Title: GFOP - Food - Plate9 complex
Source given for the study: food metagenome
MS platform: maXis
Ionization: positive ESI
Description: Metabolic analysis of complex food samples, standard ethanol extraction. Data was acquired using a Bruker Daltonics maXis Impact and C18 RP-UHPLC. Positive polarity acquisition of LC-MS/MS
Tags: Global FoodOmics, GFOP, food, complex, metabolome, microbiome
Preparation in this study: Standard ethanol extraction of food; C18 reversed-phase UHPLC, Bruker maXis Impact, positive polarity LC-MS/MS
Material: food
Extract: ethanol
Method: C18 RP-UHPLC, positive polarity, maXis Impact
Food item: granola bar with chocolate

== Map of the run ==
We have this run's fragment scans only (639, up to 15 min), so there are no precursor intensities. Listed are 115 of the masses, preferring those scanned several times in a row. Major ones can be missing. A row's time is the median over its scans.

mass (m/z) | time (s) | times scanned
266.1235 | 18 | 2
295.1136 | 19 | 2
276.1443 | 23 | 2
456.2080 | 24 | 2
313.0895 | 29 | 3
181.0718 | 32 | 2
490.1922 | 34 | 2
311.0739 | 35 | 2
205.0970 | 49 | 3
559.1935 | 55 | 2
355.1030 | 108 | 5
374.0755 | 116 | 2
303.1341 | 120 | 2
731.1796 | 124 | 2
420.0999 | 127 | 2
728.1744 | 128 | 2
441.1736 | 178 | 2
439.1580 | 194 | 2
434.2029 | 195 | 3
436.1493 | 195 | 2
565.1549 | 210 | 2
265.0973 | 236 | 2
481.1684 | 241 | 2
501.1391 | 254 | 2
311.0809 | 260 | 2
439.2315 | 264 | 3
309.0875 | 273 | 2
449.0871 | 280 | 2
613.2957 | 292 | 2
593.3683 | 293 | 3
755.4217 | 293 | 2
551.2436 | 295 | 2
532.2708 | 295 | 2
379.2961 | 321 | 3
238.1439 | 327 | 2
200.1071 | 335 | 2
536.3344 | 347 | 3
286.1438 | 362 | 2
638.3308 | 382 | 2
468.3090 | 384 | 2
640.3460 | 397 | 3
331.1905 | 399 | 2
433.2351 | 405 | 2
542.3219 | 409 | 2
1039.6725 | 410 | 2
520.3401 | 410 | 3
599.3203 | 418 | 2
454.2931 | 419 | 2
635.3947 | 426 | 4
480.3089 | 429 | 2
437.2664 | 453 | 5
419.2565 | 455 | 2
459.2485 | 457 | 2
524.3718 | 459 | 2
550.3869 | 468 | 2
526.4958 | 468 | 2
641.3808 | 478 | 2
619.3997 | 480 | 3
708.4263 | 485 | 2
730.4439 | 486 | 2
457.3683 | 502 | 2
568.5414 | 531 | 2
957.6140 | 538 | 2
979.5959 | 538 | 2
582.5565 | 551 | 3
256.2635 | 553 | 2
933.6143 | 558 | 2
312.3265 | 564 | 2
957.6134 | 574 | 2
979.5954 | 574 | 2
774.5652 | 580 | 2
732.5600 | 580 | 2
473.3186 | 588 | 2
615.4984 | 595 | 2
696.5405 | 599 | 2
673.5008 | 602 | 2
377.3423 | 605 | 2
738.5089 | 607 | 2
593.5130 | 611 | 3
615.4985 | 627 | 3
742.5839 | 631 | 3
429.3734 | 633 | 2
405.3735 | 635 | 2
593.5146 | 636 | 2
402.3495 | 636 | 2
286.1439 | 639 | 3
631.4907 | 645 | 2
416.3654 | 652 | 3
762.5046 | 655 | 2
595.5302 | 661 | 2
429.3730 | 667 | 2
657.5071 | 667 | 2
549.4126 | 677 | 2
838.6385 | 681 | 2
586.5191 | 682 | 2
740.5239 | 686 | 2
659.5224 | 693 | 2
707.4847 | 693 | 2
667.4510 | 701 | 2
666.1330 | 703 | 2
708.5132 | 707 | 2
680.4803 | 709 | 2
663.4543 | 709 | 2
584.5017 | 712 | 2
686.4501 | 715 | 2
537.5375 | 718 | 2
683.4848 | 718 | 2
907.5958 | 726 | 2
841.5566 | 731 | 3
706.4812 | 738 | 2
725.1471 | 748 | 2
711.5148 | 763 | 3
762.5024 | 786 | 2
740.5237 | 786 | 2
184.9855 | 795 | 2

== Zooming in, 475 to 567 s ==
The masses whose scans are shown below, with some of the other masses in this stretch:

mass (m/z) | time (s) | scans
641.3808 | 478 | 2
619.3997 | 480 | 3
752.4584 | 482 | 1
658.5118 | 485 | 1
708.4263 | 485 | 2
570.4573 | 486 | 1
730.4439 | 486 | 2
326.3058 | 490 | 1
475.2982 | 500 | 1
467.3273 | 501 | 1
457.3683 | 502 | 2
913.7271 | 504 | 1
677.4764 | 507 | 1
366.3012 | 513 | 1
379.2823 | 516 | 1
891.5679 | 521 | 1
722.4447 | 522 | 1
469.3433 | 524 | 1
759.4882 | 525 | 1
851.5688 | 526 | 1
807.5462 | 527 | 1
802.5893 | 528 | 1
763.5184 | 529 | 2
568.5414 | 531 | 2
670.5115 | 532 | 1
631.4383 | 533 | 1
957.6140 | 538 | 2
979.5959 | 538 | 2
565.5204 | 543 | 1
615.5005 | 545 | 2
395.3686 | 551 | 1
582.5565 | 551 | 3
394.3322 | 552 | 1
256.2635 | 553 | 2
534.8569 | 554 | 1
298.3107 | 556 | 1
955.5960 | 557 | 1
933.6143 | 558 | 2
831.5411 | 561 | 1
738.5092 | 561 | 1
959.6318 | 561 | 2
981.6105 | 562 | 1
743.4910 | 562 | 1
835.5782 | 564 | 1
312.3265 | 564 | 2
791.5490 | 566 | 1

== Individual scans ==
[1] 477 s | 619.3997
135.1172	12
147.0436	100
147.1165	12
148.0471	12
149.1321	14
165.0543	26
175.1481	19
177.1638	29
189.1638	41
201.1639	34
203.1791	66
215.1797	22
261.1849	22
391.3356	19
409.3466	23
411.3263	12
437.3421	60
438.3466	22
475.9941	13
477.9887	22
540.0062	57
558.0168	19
[M+H]+ of C39H54O6; a weak lead is 3-O-cis-Coumaroylmaslinic acid, CC1(C)CCC2(C(=O)O)CCC3(C)C(=CCC4C5(C)CC(O)C(OC(=O)C=Cc6ccc(O)cc6)C(C)(C)C5CCC43C)C2C1 or something close to it.
Assigned peaks:
135.1172 C10H15+
147.0436 C9H7O2+
147.1165 C11H15+
149.1321 C11H17+
165.0543 C9H9O3+
175.1481 C13H19+
177.1638 C13H21+
189.1638 C14H21+
201.1639 C15H21+
203.1791 C15H23+
215.1797 C16H23+
261.1849 C17H25O2+
391.3356 C29H43+
409.3466 C29H45O+
411.3263 C28H43O2+
437.3421 C30H45O2+
Chance of each structure for C39H54O6 [M+H]+:
3-O-cis-Coumaroylmaslinic acid, CC1(C)CCC2(C(=O)O)CCC3(C)C(=CCC4C5(C)CC(O)C(OC(=O)C=Cc6ccc(O)cc6)C(C)(C)C5CCC43C)C2C1 (30%)
CC1CCC2(C(=O)O)CCC3(C)C(=CCC4C5(C)CC(O)C(OC(=O)C=Cc6ccc(O)cc6)C(C)(C)C5CCC43C)C2C1C (9%)
coumaroylhederagenin, CC1(C)CCC2(C(=O)O)CCC3(C)C(=CCC4C5(C)CCC(O)C(C)(COC(=O)C=Cc6ccc(O)cc6)C5CCC43C)C2C1 (6%)
3-O-E-p-coumaroyl alphitolic acid, C=C(C)C1CCC2(C(=O)O)CCC3(C)C(CCC4C5(C)CC(O)C(OC(=O)C=Cc6ccc(O)cc6)C(C)(C)C5CCC43C)C12 (5%)
other (50%)

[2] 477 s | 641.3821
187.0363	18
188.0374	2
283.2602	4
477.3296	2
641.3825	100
Appears at about the same time as scan 1, and the two masses fit one molecule, C39H54O6, as [M+H]+ there and [M+Na]+ here. That would make the ion C39H54NaO6+.
Assigned peaks:
187.0363 C9H8NaO3+
641.3825 C39H54NaO6+ (precursor)

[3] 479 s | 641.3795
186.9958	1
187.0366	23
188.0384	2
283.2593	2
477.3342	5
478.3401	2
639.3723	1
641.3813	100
Elutes with scan 1, and together they fit one molecule, C39H54O6, as [M+H]+ there and [M+Na]+ here. So this ion is probably C39H54NaO6+.
Assigned peaks:
187.0366 C9H8NaO3+
641.3813 C39H54NaO6+ (precursor)

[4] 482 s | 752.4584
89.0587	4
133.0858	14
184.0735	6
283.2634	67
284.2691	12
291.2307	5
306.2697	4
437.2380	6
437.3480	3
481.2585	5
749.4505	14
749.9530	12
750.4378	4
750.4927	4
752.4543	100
Small ions: 133.0858 C6H13O3+, 89.0587 C4H9O2+. Possible markers: 133.0858 (polyethylene glycol unit).

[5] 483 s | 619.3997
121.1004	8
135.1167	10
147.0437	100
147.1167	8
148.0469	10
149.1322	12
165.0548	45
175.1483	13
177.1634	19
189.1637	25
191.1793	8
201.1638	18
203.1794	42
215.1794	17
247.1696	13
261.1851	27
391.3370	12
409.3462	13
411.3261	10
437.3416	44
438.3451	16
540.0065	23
[M+H]+ of C39H54O6; a weak lead is 3-O-cis-Coumaroylmaslinic acid, CC1(C)CCC2(C(=O)O)CCC3(C)C(=CCC4C5(C)CC(O)C(OC(=O)C=Cc6ccc(O)cc6)C(C)(C)C5CCC43C)C2C1 or something close to it.
Assigned peaks:
121.1004 C9H13+
135.1167 C10H15+
147.0437 C9H7O2+
147.1167 C11H15+
149.1322 C11H17+
165.0548 C9H9O3+
175.1483 C13H19+
177.1634 C13H21+
189.1637 C14H21+
191.1793 C14H23+
201.1638 C15H21+
203.1794 C15H23+
215.1794 C16H23+
247.1696 C16H23O2+
261.1851 C17H25O2+
409.3462 C29H45O+
411.3261 C28H43O2+
437.3416 C30H45O2+
Chance of each structure for C39H54O6 [M+H]+:
3-O-cis-Coumaroylmaslinic acid, CC1(C)CCC2(C(=O)O)CCC3(C)C(=CCC4C5(C)CC(O)C(OC(=O)C=Cc6ccc(O)cc6)C(C)(C)C5CCC43C)C2C1 (17%)
CC1CCC2(C(=O)O)CCC3(C)C(=CCC4C5(C)CC(O)C(OC(=O)C=Cc6ccc(O)cc6)C(C)(C)C5CCC43C)C2C1C (9%)
other (74%)

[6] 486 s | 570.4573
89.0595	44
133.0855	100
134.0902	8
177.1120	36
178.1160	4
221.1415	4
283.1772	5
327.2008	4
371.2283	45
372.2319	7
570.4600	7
C29H64NO9+; most likely C29H60O9 as [M+NH4]+. No structure assigned. Class: Organooxygen compounds.
Assigned peaks:
89.0595 C4H9O2+
133.0855 C6H13O3+
177.1120 C8H17O4+
371.2283 C16H35O9+
570.4600 C29H64NO9+ (precursor)
Chance of each structure for C29H60O9 [M+NH4]+:
CCCCCCCCCCCC(C)OCCOCCOCCOCCOCCOCCOCCOCCO (26%)
CCCCCCCCCCCCCOCCOCCOCCOCCOCCOCCOCCOCCO (14%)
CCCCCCCCCCC(CC)OCCOCCOCCOCCOCCOCCOCCOCCO (in silico) (4%)
CCCCCCC(CCCCCC)OCCOCCOCCOCCOCCOCCOCCOCCO (in silico) (3%)
other (53%)

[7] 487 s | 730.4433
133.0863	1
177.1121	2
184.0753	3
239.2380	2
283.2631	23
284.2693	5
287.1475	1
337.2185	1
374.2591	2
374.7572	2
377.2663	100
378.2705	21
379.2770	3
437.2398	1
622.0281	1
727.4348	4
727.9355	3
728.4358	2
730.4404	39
Ranked ion formulas (unconfirmed): C43H60N3O7+, score 0.08.

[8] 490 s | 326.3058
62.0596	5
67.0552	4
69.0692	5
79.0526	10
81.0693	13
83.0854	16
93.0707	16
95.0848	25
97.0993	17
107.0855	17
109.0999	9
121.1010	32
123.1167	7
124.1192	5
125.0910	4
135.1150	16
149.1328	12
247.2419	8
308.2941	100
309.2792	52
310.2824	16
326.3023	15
A weak lead: NAE 18:1, C20H39NO2, [M+H]+.
Assigned peaks:
62.0596 C2H8NO+
69.0692 C5H9+
81.0693 C6H9+
83.0854 C6H11+
95.0848 C7H11+
107.0855 C8H11+
109.0999 C8H13+
121.1010 C9H13+
123.1167 C9H15+
149.1328 C11H17+
247.2419 C18H31+
308.2941 C20H38NO+ (loss of H2O)
309.2792 C20H37O2+ (loss of NH3)
326.3023 C20H40NO2+ (precursor)

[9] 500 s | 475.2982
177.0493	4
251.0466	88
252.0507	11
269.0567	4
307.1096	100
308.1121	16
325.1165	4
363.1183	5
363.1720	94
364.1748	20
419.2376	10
C28H44O4P+; most likely C28H43O4P as [M+H]+. No structure assigned.
Assigned peaks:
251.0466 C12H12O4P+
307.1096 C16H20O4P+
363.1720 C20H28O4P+

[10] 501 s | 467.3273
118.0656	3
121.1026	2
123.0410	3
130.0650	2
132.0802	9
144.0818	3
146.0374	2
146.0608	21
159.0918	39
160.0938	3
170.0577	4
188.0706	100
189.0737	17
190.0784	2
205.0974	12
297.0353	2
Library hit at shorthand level: FA 18:2 amide of tryptophan | C29H42N2O3 | [M+H]+.
Assigned peaks:
118.0656 C8H8N+
130.0650 C9H8N+
132.0802 C9H10N+
159.0918 C10H11N2+
188.0706 C11H10NO2+
205.0974 C11H13N2O2+

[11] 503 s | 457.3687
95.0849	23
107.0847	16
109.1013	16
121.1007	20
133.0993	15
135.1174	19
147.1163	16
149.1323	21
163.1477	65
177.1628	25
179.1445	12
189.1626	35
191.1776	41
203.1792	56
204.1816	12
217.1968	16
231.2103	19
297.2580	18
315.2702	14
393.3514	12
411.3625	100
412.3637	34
C30H49O3+; most likely C30H48O3 as [M+H]+. No structure assigned. Class: Prenol lipids.
Assigned peaks:
95.0849 C7H11+
107.0847 C8H11+
109.1013 C8H13+
121.1007 C9H13+
135.1174 C10H15+
147.1163 C11H15+
149.1323 C11H17+
163.1477 C12H19+
177.1628 C13H21+
189.1626 C14H21+
203.1792 C15H23+
231.2103 C17H27+
297.2580 C22H33+
393.3514 C29H45+ (loss of CH2O2 + H2O)
411.3625 C29H47O+ (loss of CH2O2)

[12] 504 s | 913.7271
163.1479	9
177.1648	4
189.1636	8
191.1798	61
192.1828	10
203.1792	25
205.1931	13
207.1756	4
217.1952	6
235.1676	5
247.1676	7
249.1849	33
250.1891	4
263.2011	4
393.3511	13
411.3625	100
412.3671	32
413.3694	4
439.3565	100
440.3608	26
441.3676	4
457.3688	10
Appears at about the same time as scan 11, and together they fit one molecule, C30H48O3, as [M+H]+ there and [2M+H]+ here. The ion is then C60H97O6+.
Assigned peaks:
163.1479 C12H19+
189.1636 C14H21+
191.1798 C14H23+
203.1792 C15H23+
217.1952 C16H25+
247.1676 C16H23O2+
249.1849 C16H25O2+
393.3511 C29H45+
411.3625 C29H47O+
439.3565 C30H47O2+

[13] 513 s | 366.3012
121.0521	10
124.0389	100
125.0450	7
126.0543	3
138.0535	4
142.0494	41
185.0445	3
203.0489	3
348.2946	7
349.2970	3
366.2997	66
C22H40NO3+; most likely C22H39NO3 as [M+H]+. No structure assigned.
Assigned peaks:
124.0389 C6H6NO2+
142.0494 C6H8NO3+
366.2997 C22H40NO3+ (precursor)

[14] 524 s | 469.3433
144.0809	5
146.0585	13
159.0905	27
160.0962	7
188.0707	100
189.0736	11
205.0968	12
Composition C29H45N2O3+; not identified further.
Assigned peaks:
144.0809 C10H10N+
159.0905 C10H11N2+
188.0707 C11H10NO2+
205.0968 C11H13N2O2+

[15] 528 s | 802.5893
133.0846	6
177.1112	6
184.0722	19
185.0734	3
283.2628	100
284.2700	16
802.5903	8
[M+NH4]+ of C40H80O14; probably CCCCCCCCCCCCCCCC(=O)OCCOCCOCCOCCOCCOCCOCCOCCOCCOCCOCCOCCO or a near isomer. Class: Fatty Acyls.
Assigned peaks:
133.0846 C6H13O3+
177.1112 C8H17O4+
283.2628 C18H35O2+
802.5903 C40H84NO14+ (precursor)

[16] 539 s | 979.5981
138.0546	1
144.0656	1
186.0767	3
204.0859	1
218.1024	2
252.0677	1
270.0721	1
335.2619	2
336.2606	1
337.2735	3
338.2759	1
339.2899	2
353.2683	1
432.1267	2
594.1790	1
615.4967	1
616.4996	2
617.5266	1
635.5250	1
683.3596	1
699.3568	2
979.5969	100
Small ions: 144.0656 C6H10NO3+, 138.0546 C7H8NO2+.

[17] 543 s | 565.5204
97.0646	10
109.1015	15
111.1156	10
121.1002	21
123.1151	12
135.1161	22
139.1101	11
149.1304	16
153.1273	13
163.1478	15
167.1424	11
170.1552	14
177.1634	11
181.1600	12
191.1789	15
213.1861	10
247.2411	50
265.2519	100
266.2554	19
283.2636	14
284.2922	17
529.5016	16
Composition C36H69O4+; not identified further. Class: Fatty Acyls.
Assigned peaks:
97.0646 C6H9O+
109.1015 C8H13+
111.1156 C8H15+
121.1002 C9H13+
135.1161 C10H15+
153.1273 C10H17O+
163.1478 C12H19+
167.1424 C11H19O+
177.1634 C13H21+
191.1789 C14H23+
247.2411 C18H31+
265.2519 C18H33O+
283.2636 C18H35O2+

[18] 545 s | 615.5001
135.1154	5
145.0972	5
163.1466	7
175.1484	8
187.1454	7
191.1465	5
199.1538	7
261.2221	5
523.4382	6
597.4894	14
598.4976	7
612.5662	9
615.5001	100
Best ion formula, uncertain: C39H67O5+.

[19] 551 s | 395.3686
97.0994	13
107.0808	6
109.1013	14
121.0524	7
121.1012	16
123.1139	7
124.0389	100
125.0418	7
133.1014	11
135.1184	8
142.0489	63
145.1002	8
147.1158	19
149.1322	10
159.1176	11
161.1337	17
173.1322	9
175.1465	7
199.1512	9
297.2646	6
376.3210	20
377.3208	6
Small ions: 173.1322 C13H17+, 149.1322 C11H17+, 147.1158 C11H15+, 145.1002 C11H13+, 142.0489 C6H8NO3+, 133.1014 C10H13+, 124.0389 C6H6NO2+, 121.1012 C9H13+, 109.1013 C8H13+, 107.0808 C3H11N2O2+.

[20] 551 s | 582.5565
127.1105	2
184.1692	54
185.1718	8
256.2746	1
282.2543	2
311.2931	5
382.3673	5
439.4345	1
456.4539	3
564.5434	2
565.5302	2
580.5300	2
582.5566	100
Ranked ion formulas (unconfirmed): C35H72N3O3+, score 0.78. If right, neutral C35H71N3O3, [M+H]+. If C35H72N3O3+: peaks explained: 565.5302 C35H69N2O3+, 456.4539 C32H58N+, 382.3673 C24H48NO2+, 311.2931 C20H39O2+, 184.1692 C11H22NO+.

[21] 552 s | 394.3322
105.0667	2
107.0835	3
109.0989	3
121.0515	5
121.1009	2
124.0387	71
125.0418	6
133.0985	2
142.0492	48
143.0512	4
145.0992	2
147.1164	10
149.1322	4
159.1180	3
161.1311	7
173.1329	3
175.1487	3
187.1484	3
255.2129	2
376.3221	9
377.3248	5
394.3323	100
Best ion formula, uncertain: C24H44NO3+.
Assigned peaks:
124.0387 C6H6NO2+
142.0492 C6H8NO3+
147.1164 C11H15+
149.1322 C11H17+
175.1487 C13H19+
187.1484 C14H19+
394.3323 C24H44NO3+ (precursor)

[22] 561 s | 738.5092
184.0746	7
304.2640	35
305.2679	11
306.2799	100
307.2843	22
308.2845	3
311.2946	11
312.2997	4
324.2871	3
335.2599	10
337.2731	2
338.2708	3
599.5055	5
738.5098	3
[M+H]+ of C41H72NO8P; a weak lead is CCC=CCC=CCC=CCCCCCCCC(=O)OCC(O)COP(=O)(O)OCCNC(=O)CCCCCCCC=CCC=CCCCCC or something close to it. Class: Glycerophospholipids.
Assigned peaks:
184.0746 C12H10NO+
304.2640 C20H34NO+
306.2799 C20H36NO+
311.2946 C20H39O2+
738.5098 C41H73NO8P+ (precursor)

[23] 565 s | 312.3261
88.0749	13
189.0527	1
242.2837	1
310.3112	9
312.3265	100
Composition C20H42NO+; not identified further.
Assigned peaks:
88.0749 C4H10NO+
242.2837 C16H36N+ (loss of C4H6O)
312.3265 C20H42NO+ (precursor)
Chance of each structure for C20H41NO [M+H]+:
4-hexadecylmorpholine, CCCCCCCCCCCCCCCCN1CCOCC1 (14%)
other (86%)

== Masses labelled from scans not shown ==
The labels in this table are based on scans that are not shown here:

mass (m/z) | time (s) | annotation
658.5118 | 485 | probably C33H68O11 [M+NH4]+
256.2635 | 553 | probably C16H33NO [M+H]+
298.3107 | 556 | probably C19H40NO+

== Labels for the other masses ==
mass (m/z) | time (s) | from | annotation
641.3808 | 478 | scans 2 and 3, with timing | probably [M+Na]+ of the molecule that gives 619.3997 (tentatively 3-O-cis-Coumaroylmaslinic acid or an isomer)
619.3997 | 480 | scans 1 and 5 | tentatively 3-O-cis-Coumaroylmaslinic acid or an isomer, C39H54O6 [M+H]+
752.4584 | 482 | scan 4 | unknown
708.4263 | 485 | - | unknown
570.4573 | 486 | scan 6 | probably C29H60O9 [M+NH4]+
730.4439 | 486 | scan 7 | unknown
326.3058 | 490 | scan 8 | tentatively NAE 18:1, C20H39NO2 [M+H]+
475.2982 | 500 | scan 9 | probably C28H43O4P [M+H]+
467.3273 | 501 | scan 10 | putatively FA 18:2 amide of tryptophan, C29H42N2O3 [M+H]+
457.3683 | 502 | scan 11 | probably C30H48O3 [M+H]+
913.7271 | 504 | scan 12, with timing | probably [2M+H]+ of the molecule that gives 457.3683 (C30H48O3)
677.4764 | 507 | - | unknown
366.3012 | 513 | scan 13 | probably C22H39NO3 [M+H]+
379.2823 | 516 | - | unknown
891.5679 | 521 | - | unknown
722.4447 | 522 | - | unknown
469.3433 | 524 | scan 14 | C29H45N2O3+
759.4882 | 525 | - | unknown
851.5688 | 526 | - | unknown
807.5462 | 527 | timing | probably [M+Na]+ of the molecule that gives 802.5893 (C40H80O14), usually a lab contaminant
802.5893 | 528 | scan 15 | likely CCCCCCCCCCCCCCCC(=O)OCCOCCOCCOCCOCCOCCOCCOCCOCCOCCOCCOCCO or an isomer, C40H80O14 [M+NH4]+, usually a lab contaminant
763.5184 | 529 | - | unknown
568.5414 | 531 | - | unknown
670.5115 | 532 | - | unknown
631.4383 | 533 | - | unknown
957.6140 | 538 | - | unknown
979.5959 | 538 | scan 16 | unknown
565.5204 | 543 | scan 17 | C36H69O4+
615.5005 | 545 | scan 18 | tentatively C39H67O5+
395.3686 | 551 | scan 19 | unknown
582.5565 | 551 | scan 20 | unknown
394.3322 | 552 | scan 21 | tentatively C24H44NO3+
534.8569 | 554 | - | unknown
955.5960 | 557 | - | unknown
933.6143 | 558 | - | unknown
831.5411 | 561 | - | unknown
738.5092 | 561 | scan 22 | tentatively CCC=CCC=CCC=CCCCCCCCC(=O)OCC(O)COP(=O)(O)OCCNC(=O)CCCCCCCC=CCC=CCCCCC or an isomer, C41H72NO8P [M+H]+
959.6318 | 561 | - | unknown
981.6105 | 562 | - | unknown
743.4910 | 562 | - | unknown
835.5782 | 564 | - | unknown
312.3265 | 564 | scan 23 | C20H42NO+
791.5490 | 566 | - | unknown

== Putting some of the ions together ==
- At 480 s, 2 masses probably come from one molecule, tentatively 3-O-cis-Coumaroylmaslinic acid or an isomer (C39H54O6): 619.3997 [M+H]+ and 641.3808 [M+Na]+.
- At 502 s, 2 masses probably come from one molecule, C30H48O3: 457.3683 [M+H]+ and 913.7271 [2M+H]+.
- At 528 s, 2 masses probably come from one molecule, likely CCCCCCCCCCCCCCCC(=O)OCCOCCOCCOCCOCCOCCOCCOCCOCCOCCOCCOCCO or an isomer (C40H80O14), usually a lab contaminant: 802.5893 [M+NH4]+ and 807.5462 [M+Na]+.